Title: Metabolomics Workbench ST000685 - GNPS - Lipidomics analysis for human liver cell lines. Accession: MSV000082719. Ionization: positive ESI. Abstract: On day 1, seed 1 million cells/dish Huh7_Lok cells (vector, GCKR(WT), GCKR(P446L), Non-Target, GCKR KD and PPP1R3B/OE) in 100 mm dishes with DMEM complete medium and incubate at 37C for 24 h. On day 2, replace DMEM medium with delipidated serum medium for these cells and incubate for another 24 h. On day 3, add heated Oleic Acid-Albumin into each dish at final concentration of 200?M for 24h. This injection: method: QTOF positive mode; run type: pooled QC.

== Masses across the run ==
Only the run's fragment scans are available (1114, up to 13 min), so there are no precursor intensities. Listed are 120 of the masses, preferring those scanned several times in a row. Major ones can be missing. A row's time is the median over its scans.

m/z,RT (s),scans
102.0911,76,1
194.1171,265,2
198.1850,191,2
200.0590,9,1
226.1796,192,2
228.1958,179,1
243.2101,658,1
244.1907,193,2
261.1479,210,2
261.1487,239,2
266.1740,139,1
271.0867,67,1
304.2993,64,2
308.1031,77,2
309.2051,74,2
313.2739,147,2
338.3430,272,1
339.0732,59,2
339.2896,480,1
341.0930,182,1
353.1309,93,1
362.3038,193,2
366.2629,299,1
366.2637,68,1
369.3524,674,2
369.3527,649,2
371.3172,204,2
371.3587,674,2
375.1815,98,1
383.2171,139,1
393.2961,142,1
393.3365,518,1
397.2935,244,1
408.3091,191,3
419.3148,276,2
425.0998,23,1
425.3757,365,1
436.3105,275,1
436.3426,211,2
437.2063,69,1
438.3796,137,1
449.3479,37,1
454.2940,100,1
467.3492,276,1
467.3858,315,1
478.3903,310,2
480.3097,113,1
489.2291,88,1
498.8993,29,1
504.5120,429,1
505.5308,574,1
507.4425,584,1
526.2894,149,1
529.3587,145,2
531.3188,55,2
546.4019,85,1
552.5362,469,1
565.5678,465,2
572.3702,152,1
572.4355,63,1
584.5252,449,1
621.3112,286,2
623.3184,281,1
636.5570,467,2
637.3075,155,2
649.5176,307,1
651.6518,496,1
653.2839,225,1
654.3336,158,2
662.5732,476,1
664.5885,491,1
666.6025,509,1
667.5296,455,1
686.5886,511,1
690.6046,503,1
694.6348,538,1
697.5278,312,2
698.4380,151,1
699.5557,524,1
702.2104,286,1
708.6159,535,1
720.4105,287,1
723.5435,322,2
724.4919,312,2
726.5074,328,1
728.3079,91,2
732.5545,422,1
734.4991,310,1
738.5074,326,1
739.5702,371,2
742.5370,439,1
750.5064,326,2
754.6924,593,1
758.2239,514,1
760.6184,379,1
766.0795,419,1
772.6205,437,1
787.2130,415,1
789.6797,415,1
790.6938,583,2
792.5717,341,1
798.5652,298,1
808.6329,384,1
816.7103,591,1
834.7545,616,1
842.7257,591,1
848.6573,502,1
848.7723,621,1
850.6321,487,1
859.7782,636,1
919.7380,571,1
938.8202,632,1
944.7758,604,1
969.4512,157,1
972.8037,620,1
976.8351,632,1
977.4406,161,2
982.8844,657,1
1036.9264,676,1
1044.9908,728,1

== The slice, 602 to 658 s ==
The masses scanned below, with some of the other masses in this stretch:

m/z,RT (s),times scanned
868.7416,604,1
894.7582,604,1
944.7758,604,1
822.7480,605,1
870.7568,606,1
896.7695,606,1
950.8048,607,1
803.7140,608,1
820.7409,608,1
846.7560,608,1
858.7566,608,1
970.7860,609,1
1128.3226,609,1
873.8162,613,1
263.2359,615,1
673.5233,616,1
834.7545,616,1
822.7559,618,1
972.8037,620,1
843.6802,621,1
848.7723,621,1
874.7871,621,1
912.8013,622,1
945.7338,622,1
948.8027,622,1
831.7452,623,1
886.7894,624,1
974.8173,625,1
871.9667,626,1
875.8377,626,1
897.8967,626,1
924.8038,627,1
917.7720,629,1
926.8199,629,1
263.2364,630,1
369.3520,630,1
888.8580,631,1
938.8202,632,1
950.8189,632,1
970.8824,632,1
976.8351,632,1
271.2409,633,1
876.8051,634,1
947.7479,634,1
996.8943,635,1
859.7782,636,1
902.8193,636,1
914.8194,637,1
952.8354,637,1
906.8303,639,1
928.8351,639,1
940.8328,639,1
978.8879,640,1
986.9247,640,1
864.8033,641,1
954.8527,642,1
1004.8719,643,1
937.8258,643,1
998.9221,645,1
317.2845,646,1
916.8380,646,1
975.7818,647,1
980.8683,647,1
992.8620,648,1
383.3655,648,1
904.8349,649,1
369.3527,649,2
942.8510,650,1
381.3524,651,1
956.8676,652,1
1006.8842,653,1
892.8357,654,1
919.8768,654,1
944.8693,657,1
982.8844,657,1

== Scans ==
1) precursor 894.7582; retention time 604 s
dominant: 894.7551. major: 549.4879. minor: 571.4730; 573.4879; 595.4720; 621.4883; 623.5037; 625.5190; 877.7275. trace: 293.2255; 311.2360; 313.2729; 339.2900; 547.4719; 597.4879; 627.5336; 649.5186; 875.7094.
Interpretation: [M+NH4]+ of TG 54:7, C57H96O6 (rule-based lipid annotation).
Assigned peaks:
894.7551: C57H100NO6+ (precursor)
877.7275: C57H97O6+
649.5186: C43H69O4+
627.5336: C41H71O4+
625.5190: C41H69O4+
623.5037: C41H67O4+
621.4883: C41H65O4+
597.4879: C39H65O4+
595.4720: C39H63O4+
573.4879: C37H65O4+
571.4730: C37H63O4+
549.4879: C35H65O4+
547.4719: C35H63O4+
339.2900: C21H39O3+
313.2729: C19H37O3+
311.2360: C22H31O+
293.2255: C22H29+

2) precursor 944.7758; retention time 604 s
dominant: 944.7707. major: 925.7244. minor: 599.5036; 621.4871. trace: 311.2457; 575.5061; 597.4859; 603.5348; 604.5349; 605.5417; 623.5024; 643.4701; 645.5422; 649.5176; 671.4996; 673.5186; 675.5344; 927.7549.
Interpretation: Level 3: TG 58:10 | C61H98O6 | [M+NH4]+.
Assigned peaks:
944.7707: C61H102NO6+ (precursor)
675.5344: C45H71O4+
673.5186: C45H69O4+
671.4996: C45H67O4+
649.5176: C43H69O4+
645.5422: C41H73O5+
643.4701: C43H63O4+
623.5024: C41H67O4+
621.4871: C41H65O4+
603.5348: C39H71O4+
599.5036: C39H67O4+
597.4859: C39H65O4+

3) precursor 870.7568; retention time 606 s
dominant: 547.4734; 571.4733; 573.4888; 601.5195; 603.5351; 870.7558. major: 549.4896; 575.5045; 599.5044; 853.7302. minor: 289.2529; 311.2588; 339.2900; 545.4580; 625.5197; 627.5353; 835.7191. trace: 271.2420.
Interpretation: Composition C55H100NO6+; not identified further. Likely class: Glycerolipids.
Assigned peaks:
870.7558: C55H100NO6+ (precursor)
853.7302: C55H97O6+
835.7191: C55H95O5+
627.5353: C41H71O4+
625.5197: C41H69O4+
603.5351: C39H71O4+
601.5195: C39H69O4+
599.5044: C39H67O4+
575.5045: C37H67O4+
573.4888: C37H65O4+
571.4733: C37H63O4+
547.4734: C35H63O4+
545.4580: C35H61O4+
339.2900: C21H39O3+
311.2588: C19H35O3+
289.2529: C20H33O+
271.2420: C20H31+

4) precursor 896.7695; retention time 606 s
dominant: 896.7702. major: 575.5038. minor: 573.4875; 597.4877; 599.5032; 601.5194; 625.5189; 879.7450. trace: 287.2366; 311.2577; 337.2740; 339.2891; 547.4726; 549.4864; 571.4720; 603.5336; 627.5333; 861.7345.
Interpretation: Lipid: TG 54:6 (C57H98O6, [M+NH4]+).
Assigned peaks:
896.7702: C57H102NO6+ (precursor)
879.7450: C57H99O6+
861.7345: C57H97O5+
627.5333: C41H71O4+
625.5189: C41H69O4+
603.5336: C39H71O4+
601.5194: C39H69O4+
599.5032: C39H67O4+
597.4877: C39H65O4+
575.5038: C37H67O4+
573.4875: C37H65O4+
571.4720: C37H63O4+
549.4864: C35H65O4+
547.4726: C35H63O4+
339.2891: C21H39O3+
337.2740: C21H37O3+
311.2577: C19H35O3+
287.2366: C20H31O+

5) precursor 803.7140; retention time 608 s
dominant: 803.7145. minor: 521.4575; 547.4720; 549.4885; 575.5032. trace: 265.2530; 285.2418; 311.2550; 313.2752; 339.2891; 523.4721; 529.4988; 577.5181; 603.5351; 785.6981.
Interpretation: Tentative composition C51H95O6+.
Assigned peaks:
803.7145: C51H95O6+ (precursor)
785.6981: C51H93O5+
603.5351: C39H71O4+
577.5181: C37H69O4+
575.5032: C37H67O4+
549.4885: C35H65O4+
547.4720: C35H63O4+
529.4988: C36H65O2+
523.4721: C33H63O4+
521.4575: C33H61O4+
339.2891: C21H39O3+
313.2752: C19H37O3+
285.2418: C17H33O3+
265.2530: C18H33O+

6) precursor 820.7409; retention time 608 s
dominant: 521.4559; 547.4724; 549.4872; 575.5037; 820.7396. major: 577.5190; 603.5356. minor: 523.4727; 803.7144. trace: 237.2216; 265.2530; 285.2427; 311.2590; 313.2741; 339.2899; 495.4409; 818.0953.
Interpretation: [M+NH4]+ of TG 48:2, C51H94O6 (rule-based lipid annotation). Only the total of carbons and double bonds is known.
Assigned peaks:
820.7396: C51H98NO6+ (precursor)
803.7144: C51H95O6+
603.5356: C39H71O4+
577.5190: C37H69O4+
575.5037: C37H67O4+
549.4872: C35H65O4+
547.4724: C35H63O4+
523.4727: C33H63O4+
521.4559: C33H61O4+
495.4409: C31H59O4+
339.2899: C21H39O3+
313.2741: C19H37O3+
237.2216: C16H29O+

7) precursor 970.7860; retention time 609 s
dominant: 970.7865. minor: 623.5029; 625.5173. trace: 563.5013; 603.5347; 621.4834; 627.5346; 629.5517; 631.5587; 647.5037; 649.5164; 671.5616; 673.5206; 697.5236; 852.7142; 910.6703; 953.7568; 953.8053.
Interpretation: Level 3: TG 60:11 | C63H100O6 | [M+NH4]+.
Assigned peaks:
970.7865: C63H104NO6+ (precursor)
953.7568: C63H101O6+
697.5236: C43H71NO6+•
673.5206: C45H69O4+
671.5616: C43H75O5+
649.5164: C43H69O4+
647.5037: C43H67O4+
629.5517: C41H73O4+
627.5346: C41H71O4+
625.5173: C41H69O4+
623.5029: C41H67O4+
621.4834: C41H65O4+
603.5347: C39H71O4+
563.5013: C36H67O4+

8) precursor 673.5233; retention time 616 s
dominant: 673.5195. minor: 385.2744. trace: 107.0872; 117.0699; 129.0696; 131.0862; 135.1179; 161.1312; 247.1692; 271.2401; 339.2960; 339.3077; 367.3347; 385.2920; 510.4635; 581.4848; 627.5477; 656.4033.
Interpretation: Small ions: 131.0862 C10H11+, 129.0696 C10H9+, 117.0699 C9H9+.

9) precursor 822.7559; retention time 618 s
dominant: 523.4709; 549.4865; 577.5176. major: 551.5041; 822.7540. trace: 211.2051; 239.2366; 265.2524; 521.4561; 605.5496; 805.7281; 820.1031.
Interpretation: Lipid: TG 48:1 (C51H96O6, [M+NH4]+).
Assigned peaks:
822.7540: C51H100NO6+ (precursor)
805.7281: C51H97O6+
577.5176: C37H69O4+
551.5041: C35H67O4+
549.4865: C35H65O4+
523.4709: C33H63O4+

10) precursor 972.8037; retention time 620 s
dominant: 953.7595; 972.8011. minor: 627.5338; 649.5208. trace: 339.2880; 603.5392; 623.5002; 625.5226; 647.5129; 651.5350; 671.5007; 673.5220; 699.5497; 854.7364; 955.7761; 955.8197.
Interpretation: Lipid: TG 60:10 (C63H102O6, [M+NH4]+).
Assigned peaks:
972.8011: C63H106NO6+ (precursor)
955.7761: C63H103O6+
673.5220: C45H69O4+
671.5007: C45H67O4+
651.5350: C43H71O4+
649.5208: C43H69O4+
627.5338: C41H71O4+
623.5002: C41H67O4+
339.2880: C21H39O3+

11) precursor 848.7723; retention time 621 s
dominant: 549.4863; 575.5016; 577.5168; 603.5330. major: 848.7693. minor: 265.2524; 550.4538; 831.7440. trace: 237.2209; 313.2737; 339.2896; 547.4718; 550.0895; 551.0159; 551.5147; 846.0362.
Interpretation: triacylglycerol; TG 50:2; C53H98O6; [M+NH4]+.
Assigned peaks:
848.7693: C53H102NO6+ (precursor)
831.7440: C53H99O6+
603.5330: C39H71O4+
577.5168: C37H69O4+
575.5016: C37H67O4+
549.4863: C35H65O4+
265.2524: C18H33O+

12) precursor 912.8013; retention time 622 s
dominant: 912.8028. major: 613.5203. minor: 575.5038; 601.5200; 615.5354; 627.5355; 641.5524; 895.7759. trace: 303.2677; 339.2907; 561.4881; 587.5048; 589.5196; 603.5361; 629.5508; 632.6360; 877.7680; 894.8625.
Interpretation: Level 3: TG 55:5 | C58H102O6 | [M+NH4]+. Only the total of carbons and double bonds is known.
Assigned peaks:
912.8028: C58H106NO6+ (precursor)
895.7759: C58H103O6+
877.7680: C58H101O5+
641.5524: C42H73O4+
632.6360: C42H82NO2+
629.5508: C41H73O4+
627.5355: C41H71O4+
615.5354: C40H71O4+
613.5203: C40H69O4+
603.5361: C39H71O4+
601.5200: C39H69O4+
589.5196: C38H69O4+
587.5048: C38H67O4+
575.5038: C37H67O4+
561.4881: C36H65O4+
339.2907: C21H39O3+
303.2677: C21H35O+

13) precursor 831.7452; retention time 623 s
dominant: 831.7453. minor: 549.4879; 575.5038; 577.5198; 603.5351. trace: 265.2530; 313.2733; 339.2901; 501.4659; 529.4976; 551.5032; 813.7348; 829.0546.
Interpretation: Comes out with scan 11, and the two masses fit one molecule, C53H98O6, as [M+NH4]+ there and [M+H]+ here. So this ion is probably C53H99O6+.
Assigned peaks:
831.7453: C53H99O6+ (precursor)
813.7348: C53H97O5+
603.5351: C39H71O4+
577.5198: C37H69O4+
575.5038: C37H67O4+
551.5032: C35H67O4+
549.4879: C35H65O4+
501.4659: C34H61O2+
339.2901: C21H39O3+
313.2733: C19H37O3+
265.2530: C18H33O+

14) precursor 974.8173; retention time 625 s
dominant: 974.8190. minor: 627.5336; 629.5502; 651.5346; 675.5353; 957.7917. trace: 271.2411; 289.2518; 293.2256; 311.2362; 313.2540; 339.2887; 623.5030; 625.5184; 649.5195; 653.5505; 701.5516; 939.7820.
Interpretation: Lipid: TG 60:9 (C63H104O6, [M+NH4]+). Sum composition; the individual chains are not resolved.
Assigned peaks:
974.8190: C63H108NO6+ (precursor)
957.7917: C63H105O6+
701.5516: C47H73O4+
675.5353: C45H71O4+
653.5505: C43H73O4+
651.5346: C43H71O4+
649.5195: C43H69O4+
629.5502: C41H73O4+
627.5336: C41H71O4+
625.5184: C41H69O4+
623.5030: C41H67O4+
339.2887: C21H39O3+
313.2540: C22H33O+
311.2362: C22H31O+
271.2411: C20H31+

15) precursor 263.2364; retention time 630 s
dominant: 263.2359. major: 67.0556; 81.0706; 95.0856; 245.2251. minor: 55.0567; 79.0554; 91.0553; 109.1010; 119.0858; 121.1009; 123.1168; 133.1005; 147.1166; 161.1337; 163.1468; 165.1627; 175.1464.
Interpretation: Composition C18H31O+; not identified further. Likely class: Fatty Acyls.
Assigned peaks:
263.2359: C18H31O+ (precursor)
245.2251: C18H29+
165.1627: C12H21+
147.1166: C11H15+
133.1005: C10H13+
123.1168: C9H15+
121.1009: C9H13+
119.0858: C9H11+
109.1010: C8H13+
95.0856: C7H11+
81.0706: C6H9+

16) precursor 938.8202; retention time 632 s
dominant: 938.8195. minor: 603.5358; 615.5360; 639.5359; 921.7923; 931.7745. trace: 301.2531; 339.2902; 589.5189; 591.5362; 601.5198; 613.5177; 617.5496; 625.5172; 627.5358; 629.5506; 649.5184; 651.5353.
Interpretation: Lipid: TG 57:6 (C60H104O6, [M+NH4]+).
Assigned peaks:
938.8195: C60H108NO6+ (precursor)
921.7923: C60H105O6+
651.5353: C43H71O4+
639.5359: C42H71O4+
629.5506: C41H73O4+
627.5358: C41H71O4+
625.5172: C41H69O4+
617.5496: C40H73O4+
615.5360: C40H71O4+
613.5177: C40H69O4+
603.5358: C39H71O4+
601.5198: C39H69O4+
589.5189: C38H69O4+
339.2902: C21H39O3+
301.2531: C21H33O+

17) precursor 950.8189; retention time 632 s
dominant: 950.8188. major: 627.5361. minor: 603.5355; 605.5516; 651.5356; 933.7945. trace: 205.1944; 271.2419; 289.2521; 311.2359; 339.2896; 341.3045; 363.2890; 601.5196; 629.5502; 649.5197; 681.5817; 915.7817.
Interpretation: Level 3: TG 58:7 | C61H104O6 | [M+NH4]+. Sum composition; the individual chains are not resolved.
Assigned peaks:
950.8188: C61H108NO6+ (precursor)
933.7945: C61H105O6+
651.5356: C43H71O4+
649.5197: C43H69O4+
629.5502: C41H73O4+
627.5361: C41H71O4+
605.5516: C39H73O4+
603.5355: C39H71O4+
601.5196: C39H69O4+
339.2896: C21H39O3+
289.2521: C20H33O+
271.2419: C20H31+

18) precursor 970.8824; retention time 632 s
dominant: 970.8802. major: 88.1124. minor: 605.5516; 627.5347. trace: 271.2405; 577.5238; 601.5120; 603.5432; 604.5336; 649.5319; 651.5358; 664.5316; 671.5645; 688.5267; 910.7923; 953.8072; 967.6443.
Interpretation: Composition C62H116NO6+; not identified further. Likely class: Glycerolipids.
Assigned peaks:
970.8802: C62H116NO6+ (precursor)
627.5347: C41H71O4+
605.5516: C39H73O4+
271.2405: C20H31+

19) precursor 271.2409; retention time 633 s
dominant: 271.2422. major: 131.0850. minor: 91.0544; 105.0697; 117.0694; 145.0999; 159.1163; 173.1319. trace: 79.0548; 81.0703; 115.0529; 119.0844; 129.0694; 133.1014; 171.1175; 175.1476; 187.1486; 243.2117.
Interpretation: Composition C20H31+; not identified further.
Assigned peaks:
271.2422: C20H31+ (precursor)
243.2117: C18H27+
187.1486: C14H19+
175.1476: C13H19+
173.1319: C13H17+
171.1175: C13H15+
159.1163: C12H15+
133.1014: C10H13+
131.0850: C10H11+
129.0694: C10H9+
119.0844: C9H11+
117.0694: C9H9+
105.0697: C8H9+
91.0544: C7H7+
81.0703: C6H9+
79.0548: C6H7+

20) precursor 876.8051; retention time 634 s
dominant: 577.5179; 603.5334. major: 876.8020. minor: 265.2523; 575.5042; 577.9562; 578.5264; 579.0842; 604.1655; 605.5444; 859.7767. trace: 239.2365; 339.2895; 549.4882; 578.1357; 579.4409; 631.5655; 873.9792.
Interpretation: triacylglycerol; TG 52:2; C55H102O6; [M+NH4]+.
Assigned peaks:
876.8020: C55H106NO6+ (precursor)
859.7767: C55H103O6+
603.5334: C39H71O4+
577.5179: C37H69O4+
575.5042: C37H67O4+
549.4882: C35H65O4+
265.2523: C18H33O+

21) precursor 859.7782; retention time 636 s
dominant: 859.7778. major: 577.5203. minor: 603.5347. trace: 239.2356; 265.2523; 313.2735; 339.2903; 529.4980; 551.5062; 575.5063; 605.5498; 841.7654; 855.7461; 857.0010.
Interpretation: Appears at about the same time as scan 20, and the two masses fit one molecule, C55H102O6, as [M+NH4]+ there and [M+H]+ here. So this ion is probably C55H103O6+.
Assigned peaks:
859.7778: C55H103O6+ (precursor)
841.7654: C55H101O5+
603.5347: C39H71O4+
577.5203: C37H69O4+
529.4980: C36H65O2+
313.2735: C19H37O3+

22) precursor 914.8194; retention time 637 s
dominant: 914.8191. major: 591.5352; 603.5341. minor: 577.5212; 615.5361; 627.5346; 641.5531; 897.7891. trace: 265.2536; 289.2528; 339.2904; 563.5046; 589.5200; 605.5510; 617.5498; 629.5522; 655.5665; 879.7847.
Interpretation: triacylglycerol; TG 55:4; C58H104O6; [M+NH4]+.
Assigned peaks:
914.8191: C58H108NO6+ (precursor)
897.7891: C58H105O6+
655.5665: C43H75O4+
641.5531: C42H73O4+
629.5522: C41H73O4+
627.5346: C41H71O4+
617.5498: C40H73O4+
615.5361: C40H71O4+
605.5510: C39H73O4+
603.5341: C39H71O4+
591.5352: C38H71O4+
589.5200: C38H69O4+
577.5212: C37H69O4+
563.5046: C36H67O4+
339.2904: C21H39O3+
289.2528: C20H33O+
265.2536: C18H33O+

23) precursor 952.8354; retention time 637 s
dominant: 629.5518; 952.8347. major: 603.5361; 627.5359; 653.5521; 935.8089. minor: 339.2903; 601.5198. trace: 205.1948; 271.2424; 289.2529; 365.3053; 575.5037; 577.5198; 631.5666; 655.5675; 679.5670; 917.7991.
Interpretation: Lipid: TG 58:6 (C61H106O6, [M+NH4]+).
Assigned peaks:
952.8347: C61H110NO6+ (precursor)
935.8089: C61H107O6+
917.7991: C61H105O5+
679.5670: C45H75O4+
655.5675: C43H75O4+
653.5521: C43H73O4+
631.5666: C41H75O4+
629.5518: C41H73O4+
627.5359: C41H71O4+
603.5361: C39H71O4+
601.5198: C39H69O4+
365.3053: C23H41O3+
339.2903: C21H39O3+
289.2529: C20H33O+
271.2424: C20H31+

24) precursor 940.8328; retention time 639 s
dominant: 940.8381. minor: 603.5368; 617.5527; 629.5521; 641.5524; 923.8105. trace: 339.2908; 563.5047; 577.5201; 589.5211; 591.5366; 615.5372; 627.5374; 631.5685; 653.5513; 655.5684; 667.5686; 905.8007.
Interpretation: Level 3: TG 57:5 | C60H106O6 | [M+NH4]+.
Assigned peaks:
940.8381: C60H110NO6+ (precursor)
923.8105: C60H107O6+
667.5686: C44H75O4+
655.5684: C43H75O4+
653.5513: C43H73O4+
641.5524: C42H73O4+
631.5685: C41H75O4+
629.5521: C41H73O4+
627.5374: C41H71O4+
617.5527: C40H73O4+
615.5372: C40H71O4+
603.5368: C39H71O4+
589.5211: C38H69O4+
577.5201: C37H69O4+
563.5047: C36H67O4+

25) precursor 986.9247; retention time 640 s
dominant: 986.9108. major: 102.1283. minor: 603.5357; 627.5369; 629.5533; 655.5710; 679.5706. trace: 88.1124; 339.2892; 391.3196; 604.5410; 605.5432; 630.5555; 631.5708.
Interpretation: Small ions: 102.1283 C6H16N+, 88.1124 C5H14N+.

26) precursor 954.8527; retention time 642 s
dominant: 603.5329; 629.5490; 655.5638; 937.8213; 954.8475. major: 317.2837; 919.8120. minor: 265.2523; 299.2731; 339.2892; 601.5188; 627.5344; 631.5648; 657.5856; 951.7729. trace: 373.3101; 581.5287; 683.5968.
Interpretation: [M+NH4]+ of TG 58:5, C61H108O6 (rule-based lipid annotation).
Assigned peaks:
954.8475: C61H112NO6+ (precursor)
937.8213: C61H109O6+
919.8120: C61H107O5+
655.5638: C43H75O4+
631.5648: C41H75O4+
629.5490: C41H73O4+
627.5344: C41H71O4+
603.5329: C39H71O4+
601.5188: C39H69O4+
339.2892: C21H39O3+
317.2837: C22H37O+
299.2731: C22H35+
265.2523: C18H33O+

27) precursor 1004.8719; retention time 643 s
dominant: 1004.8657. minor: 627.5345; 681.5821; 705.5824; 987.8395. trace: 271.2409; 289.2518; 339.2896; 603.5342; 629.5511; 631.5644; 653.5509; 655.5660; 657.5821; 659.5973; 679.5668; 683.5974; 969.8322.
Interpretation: Tentative composition C65H114NO6+.
Assigned peaks:
1004.8657: C65H114NO6+ (precursor)
987.8395: C65H111O6+
705.5824: C47H77O4+
683.5974: C45H79O4+
681.5821: C45H77O4+
679.5668: C45H75O4+
659.5973: C43H79O4+
657.5821: C43H77O4+
655.5660: C43H75O4+
653.5509: C43H73O4+
631.5644: C41H75O4+
629.5511: C41H73O4+
627.5345: C41H71O4+
603.5342: C39H71O4+
339.2896: C21H39O3+
289.2518: C20H33O+
271.2409: C20H31+

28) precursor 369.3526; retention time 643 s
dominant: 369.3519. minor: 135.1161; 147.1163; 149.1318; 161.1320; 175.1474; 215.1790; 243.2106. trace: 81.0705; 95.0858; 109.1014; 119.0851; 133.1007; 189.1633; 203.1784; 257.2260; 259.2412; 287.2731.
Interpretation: Composition C27H45+; not identified further. Likely class: Steroids and steroid derivatives.
Assigned peaks:
369.3519: C27H45+ (precursor)
287.2731: C21H35+
259.2412: C19H31+
257.2260: C19H29+
243.2106: C18H27+
215.1790: C16H23+
203.1784: C15H23+
189.1633: C14H21+
175.1474: C13H19+
161.1320: C12H17+
149.1318: C11H17+
147.1163: C11H15+
135.1161: C10H15+
133.1007: C10H13+
119.0851: C9H11+
109.1014: C8H13+
95.0858: C7H11+
81.0705: C6H9+

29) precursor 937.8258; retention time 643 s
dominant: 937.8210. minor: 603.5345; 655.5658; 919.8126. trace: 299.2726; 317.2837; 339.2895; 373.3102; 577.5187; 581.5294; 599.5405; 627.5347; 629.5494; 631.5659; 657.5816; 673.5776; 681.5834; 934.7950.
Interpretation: Comes out with scan 26, and the two masses fit one molecule, C61H108O6, as [M+NH4]+ there and [M+H]+ here. The ion is then C61H109O6+.
Assigned peaks:
937.8210: C61H109O6+ (precursor)
919.8126: C61H107O5+
681.5834: C45H77O4+
673.5776: C43H77O5+
657.5816: C43H77O4+
655.5658: C43H75O4+
631.5659: C41H75O4+
629.5494: C41H73O4+
627.5347: C41H71O4+
603.5345: C39H71O4+
599.5405: C40H71O3+
581.5294: C40H69O2+
577.5187: C37H69O4+
373.3102: C25H41O2+
339.2895: C21H39O3+
317.2837: C22H37O+
299.2726: C22H35+

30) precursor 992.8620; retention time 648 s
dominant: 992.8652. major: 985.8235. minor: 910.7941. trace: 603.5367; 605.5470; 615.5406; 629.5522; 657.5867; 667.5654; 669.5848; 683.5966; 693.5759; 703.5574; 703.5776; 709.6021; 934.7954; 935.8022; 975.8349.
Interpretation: Tentative composition C64H114NO6+.

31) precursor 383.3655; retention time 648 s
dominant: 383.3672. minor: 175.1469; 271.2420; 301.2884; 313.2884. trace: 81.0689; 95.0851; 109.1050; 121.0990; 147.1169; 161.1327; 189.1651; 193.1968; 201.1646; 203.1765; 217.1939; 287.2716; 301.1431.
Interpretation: Composition C28H47+; not identified further.
Assigned peaks:
383.3672: C28H47+ (precursor)
313.2884: C23H37+
301.2884: C22H37+
287.2716: C21H35+
271.2420: C20H31+
217.1939: C16H25+
201.1646: C15H21+
175.1469: C13H19+
161.1327: C12H17+
147.1169: C11H15+
95.0851: C7H11+
81.0689: C6H9+

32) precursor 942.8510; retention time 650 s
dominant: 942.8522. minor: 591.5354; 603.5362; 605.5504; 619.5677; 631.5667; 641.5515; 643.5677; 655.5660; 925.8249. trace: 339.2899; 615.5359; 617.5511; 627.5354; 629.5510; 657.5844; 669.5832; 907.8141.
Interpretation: Lipid: TG 57:4 (C60H108O6, [M+NH4]+).
Assigned peaks:
942.8522: C60H112NO6+ (precursor)
925.8249: C60H109O6+
907.8141: C60H107O5+
669.5832: C44H77O4+
657.5844: C43H77O4+
655.5660: C43H75O4+
643.5677: C42H75O4+
641.5515: C42H73O4+
631.5667: C41H75O4+
629.5510: C41H73O4+
627.5354: C41H71O4+
619.5677: C40H75O4+
617.5511: C40H73O4+
615.5359: C40H71O4+
605.5504: C39H73O4+
603.5362: C39H71O4+
591.5354: C38H71O4+
339.2899: C21H39O3+

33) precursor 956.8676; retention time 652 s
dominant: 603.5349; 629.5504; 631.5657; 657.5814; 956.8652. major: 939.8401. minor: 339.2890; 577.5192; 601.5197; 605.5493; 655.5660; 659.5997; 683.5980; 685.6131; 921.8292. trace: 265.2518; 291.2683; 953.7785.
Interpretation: Level 3: TG 58:4 | C61H110O6 | [M+NH4]+. Only the total of carbons and double bonds is known.
Assigned peaks:
956.8652: C61H114NO6+ (precursor)
939.8401: C61H111O6+
921.8292: C61H109O5+
685.6131: C45H81O4+
683.5980: C45H79O4+
659.5997: C43H79O4+
657.5814: C43H77O4+
655.5660: C43H75O4+
631.5657: C41H75O4+
629.5504: C41H73O4+
605.5493: C39H73O4+
603.5349: C39H71O4+
601.5197: C39H69O4+
577.5192: C37H69O4+
339.2890: C21H39O3+
265.2518: C18H33O+

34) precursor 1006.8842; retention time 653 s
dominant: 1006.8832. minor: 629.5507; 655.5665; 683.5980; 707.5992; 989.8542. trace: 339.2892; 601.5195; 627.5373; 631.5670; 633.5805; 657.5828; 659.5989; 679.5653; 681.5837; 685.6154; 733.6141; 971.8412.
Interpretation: [M+NH4]+ of TG 62:7, C65H112O6 (rule-based lipid annotation).
Assigned peaks:
1006.8832: C65H116NO6+ (precursor)
989.8542: C65H113O6+
971.8412: C65H111O5+
733.6141: C49H81O4+
707.5992: C47H79O4+
683.5980: C45H79O4+
681.5837: C45H77O4+
679.5653: C45H75O4+
657.5828: C43H77O4+
655.5665: C43H75O4+
633.5805: C41H77O4+
631.5670: C41H75O4+
629.5507: C41H73O4+
627.5373: C41H71O4+
601.5195: C39H69O4+
339.2892: C21H39O3+

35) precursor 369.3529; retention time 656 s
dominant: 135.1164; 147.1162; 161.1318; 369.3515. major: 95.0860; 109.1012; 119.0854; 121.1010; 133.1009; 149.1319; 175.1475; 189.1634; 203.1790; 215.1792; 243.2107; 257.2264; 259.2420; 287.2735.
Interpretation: Composition C27H45+; not identified further. Likely class: Steroids and steroid derivatives.
Assigned peaks:
369.3515: C27H45+ (precursor)
287.2735: C21H35+
259.2420: C19H31+
257.2264: C19H29+
243.2107: C18H27+
215.1792: C16H23+
203.1790: C15H23+
189.1634: C14H21+
175.1475: C13H19+
161.1318: C12H17+
149.1319: C11H17+
147.1162: C11H15+
135.1164: C10H15+
133.1009: C10H13+
121.1010: C9H13+
119.0854: C9H11+
109.1012: C8H13+
95.0860: C7H11+

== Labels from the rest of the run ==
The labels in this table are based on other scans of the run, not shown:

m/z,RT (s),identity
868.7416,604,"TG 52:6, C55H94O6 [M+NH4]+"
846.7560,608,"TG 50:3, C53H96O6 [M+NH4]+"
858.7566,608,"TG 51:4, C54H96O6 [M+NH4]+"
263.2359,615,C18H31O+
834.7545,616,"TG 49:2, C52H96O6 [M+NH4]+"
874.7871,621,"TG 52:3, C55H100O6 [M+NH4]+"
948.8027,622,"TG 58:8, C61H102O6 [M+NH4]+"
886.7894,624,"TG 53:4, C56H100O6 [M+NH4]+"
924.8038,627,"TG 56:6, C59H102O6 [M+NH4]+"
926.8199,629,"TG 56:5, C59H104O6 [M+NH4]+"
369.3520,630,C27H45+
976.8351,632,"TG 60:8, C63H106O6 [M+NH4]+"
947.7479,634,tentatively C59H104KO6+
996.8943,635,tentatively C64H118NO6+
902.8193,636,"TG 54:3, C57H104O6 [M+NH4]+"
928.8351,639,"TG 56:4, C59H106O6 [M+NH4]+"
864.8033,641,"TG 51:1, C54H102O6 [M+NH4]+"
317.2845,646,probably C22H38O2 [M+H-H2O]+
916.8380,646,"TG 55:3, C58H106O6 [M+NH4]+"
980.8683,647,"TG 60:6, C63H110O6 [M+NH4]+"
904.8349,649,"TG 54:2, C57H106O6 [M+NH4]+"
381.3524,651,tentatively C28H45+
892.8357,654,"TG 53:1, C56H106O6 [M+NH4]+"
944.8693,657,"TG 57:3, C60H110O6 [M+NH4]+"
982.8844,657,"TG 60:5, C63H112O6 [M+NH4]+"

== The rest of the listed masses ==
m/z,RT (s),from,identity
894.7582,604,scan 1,"TG 54:7, C57H96O6 [M+NH4]+"
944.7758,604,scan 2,"TG 58:10, C61H98O6 [M+NH4]+"
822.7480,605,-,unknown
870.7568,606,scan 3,C55H100NO6+
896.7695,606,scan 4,"TG 54:6, C57H98O6 [M+NH4]+"
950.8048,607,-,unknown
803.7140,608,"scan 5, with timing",probably [M+H]+ of the molecule that gives 820.7409 (TG 48:2)
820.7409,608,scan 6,"TG 48:2, C51H94O6 [M+NH4]+"
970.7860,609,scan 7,"TG 60:11, C63H100O6 [M+NH4]+"
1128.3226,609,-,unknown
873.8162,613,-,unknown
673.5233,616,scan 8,unknown
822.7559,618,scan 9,"TG 48:1, C51H96O6 [M+NH4]+"
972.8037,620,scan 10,"TG 60:10, C63H102O6 [M+NH4]+"
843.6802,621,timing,probably [M+K]+ of the molecule that gives 822.7559 (TG 48:1)
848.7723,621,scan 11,"TG 50:2, C53H98O6 [M+NH4]+"
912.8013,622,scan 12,"TG 55:5, C58H102O6 [M+NH4]+"
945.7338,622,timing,probably [M+K]+ of the molecule that gives 924.8038 (TG 56:6)
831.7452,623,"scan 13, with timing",probably [M+H]+ of the molecule that gives 848.7723 (TG 50:2)
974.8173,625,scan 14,"TG 60:9, C63H104O6 [M+NH4]+"
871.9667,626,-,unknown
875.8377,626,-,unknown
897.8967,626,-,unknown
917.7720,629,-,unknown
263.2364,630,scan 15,C18H31O+
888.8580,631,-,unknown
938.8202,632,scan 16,"TG 57:6, C60H104O6 [M+NH4]+"
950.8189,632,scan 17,"TG 58:7, C61H104O6 [M+NH4]+"
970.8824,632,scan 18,C62H116NO6+
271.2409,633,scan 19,C20H31+
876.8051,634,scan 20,"TG 52:2, C55H102O6 [M+NH4]+"
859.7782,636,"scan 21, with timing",probably [M+H]+ of the molecule that gives 876.8051 (TG 52:2)
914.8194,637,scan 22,"TG 55:4, C58H104O6 [M+NH4]+"
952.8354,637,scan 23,"TG 58:6, C61H106O6 [M+NH4]+"
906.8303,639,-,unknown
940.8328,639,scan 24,"TG 57:5, C60H106O6 [M+NH4]+"
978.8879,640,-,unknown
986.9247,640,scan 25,unknown
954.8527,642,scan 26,"TG 58:5, C61H108O6 [M+NH4]+"
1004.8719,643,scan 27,tentatively C65H114NO6+
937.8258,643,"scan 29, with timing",probably [M+H]+ of the molecule that gives 954.8527 (TG 58:5)
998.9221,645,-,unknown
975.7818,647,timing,probably [M+K]+ of the molecule that gives 954.8527 (TG 58:5)
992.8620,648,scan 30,tentatively C64H114NO6+
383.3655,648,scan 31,C28H47+
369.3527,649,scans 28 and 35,C27H45+
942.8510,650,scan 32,"TG 57:4, C60H108O6 [M+NH4]+"
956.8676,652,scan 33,"TG 58:4, C61H110O6 [M+NH4]+"
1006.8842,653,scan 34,"TG 62:7, C65H112O6 [M+NH4]+"
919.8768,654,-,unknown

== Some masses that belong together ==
- At 608 s, 2 masses probably come from one molecule, TG 48:2 (C51H94O6): 820.7409 [M+NH4]+ and 803.7140 [M+H]+.
- At 618 s, 2 masses probably come from one molecule, TG 48:1 (C51H96O6): 822.7559 [M+NH4]+ and 843.6802 [M+K]+.
- At 621 s, 2 masses probably come from one molecule, TG 50:2 (C53H98O6): 848.7723 [M+NH4]+ and 831.7452 [M+H]+.
- At 627 s, 2 masses probably come from one molecule, TG 56:6 (C59H102O6): 924.8038 [M+NH4]+ and 945.7338 [M+K]+.
- At 634 s, 2 masses probably come from one molecule, TG 52:2 (C55H102O6): 876.8051 [M+NH4]+ and 859.7782 [M+H]+.
- At 642 s, 3 masses probably come from one molecule, TG 58:5 (C61H108O6): 954.8527 [M+NH4]+, 937.8258 [M+H]+ and 975.7818 [M+K]+.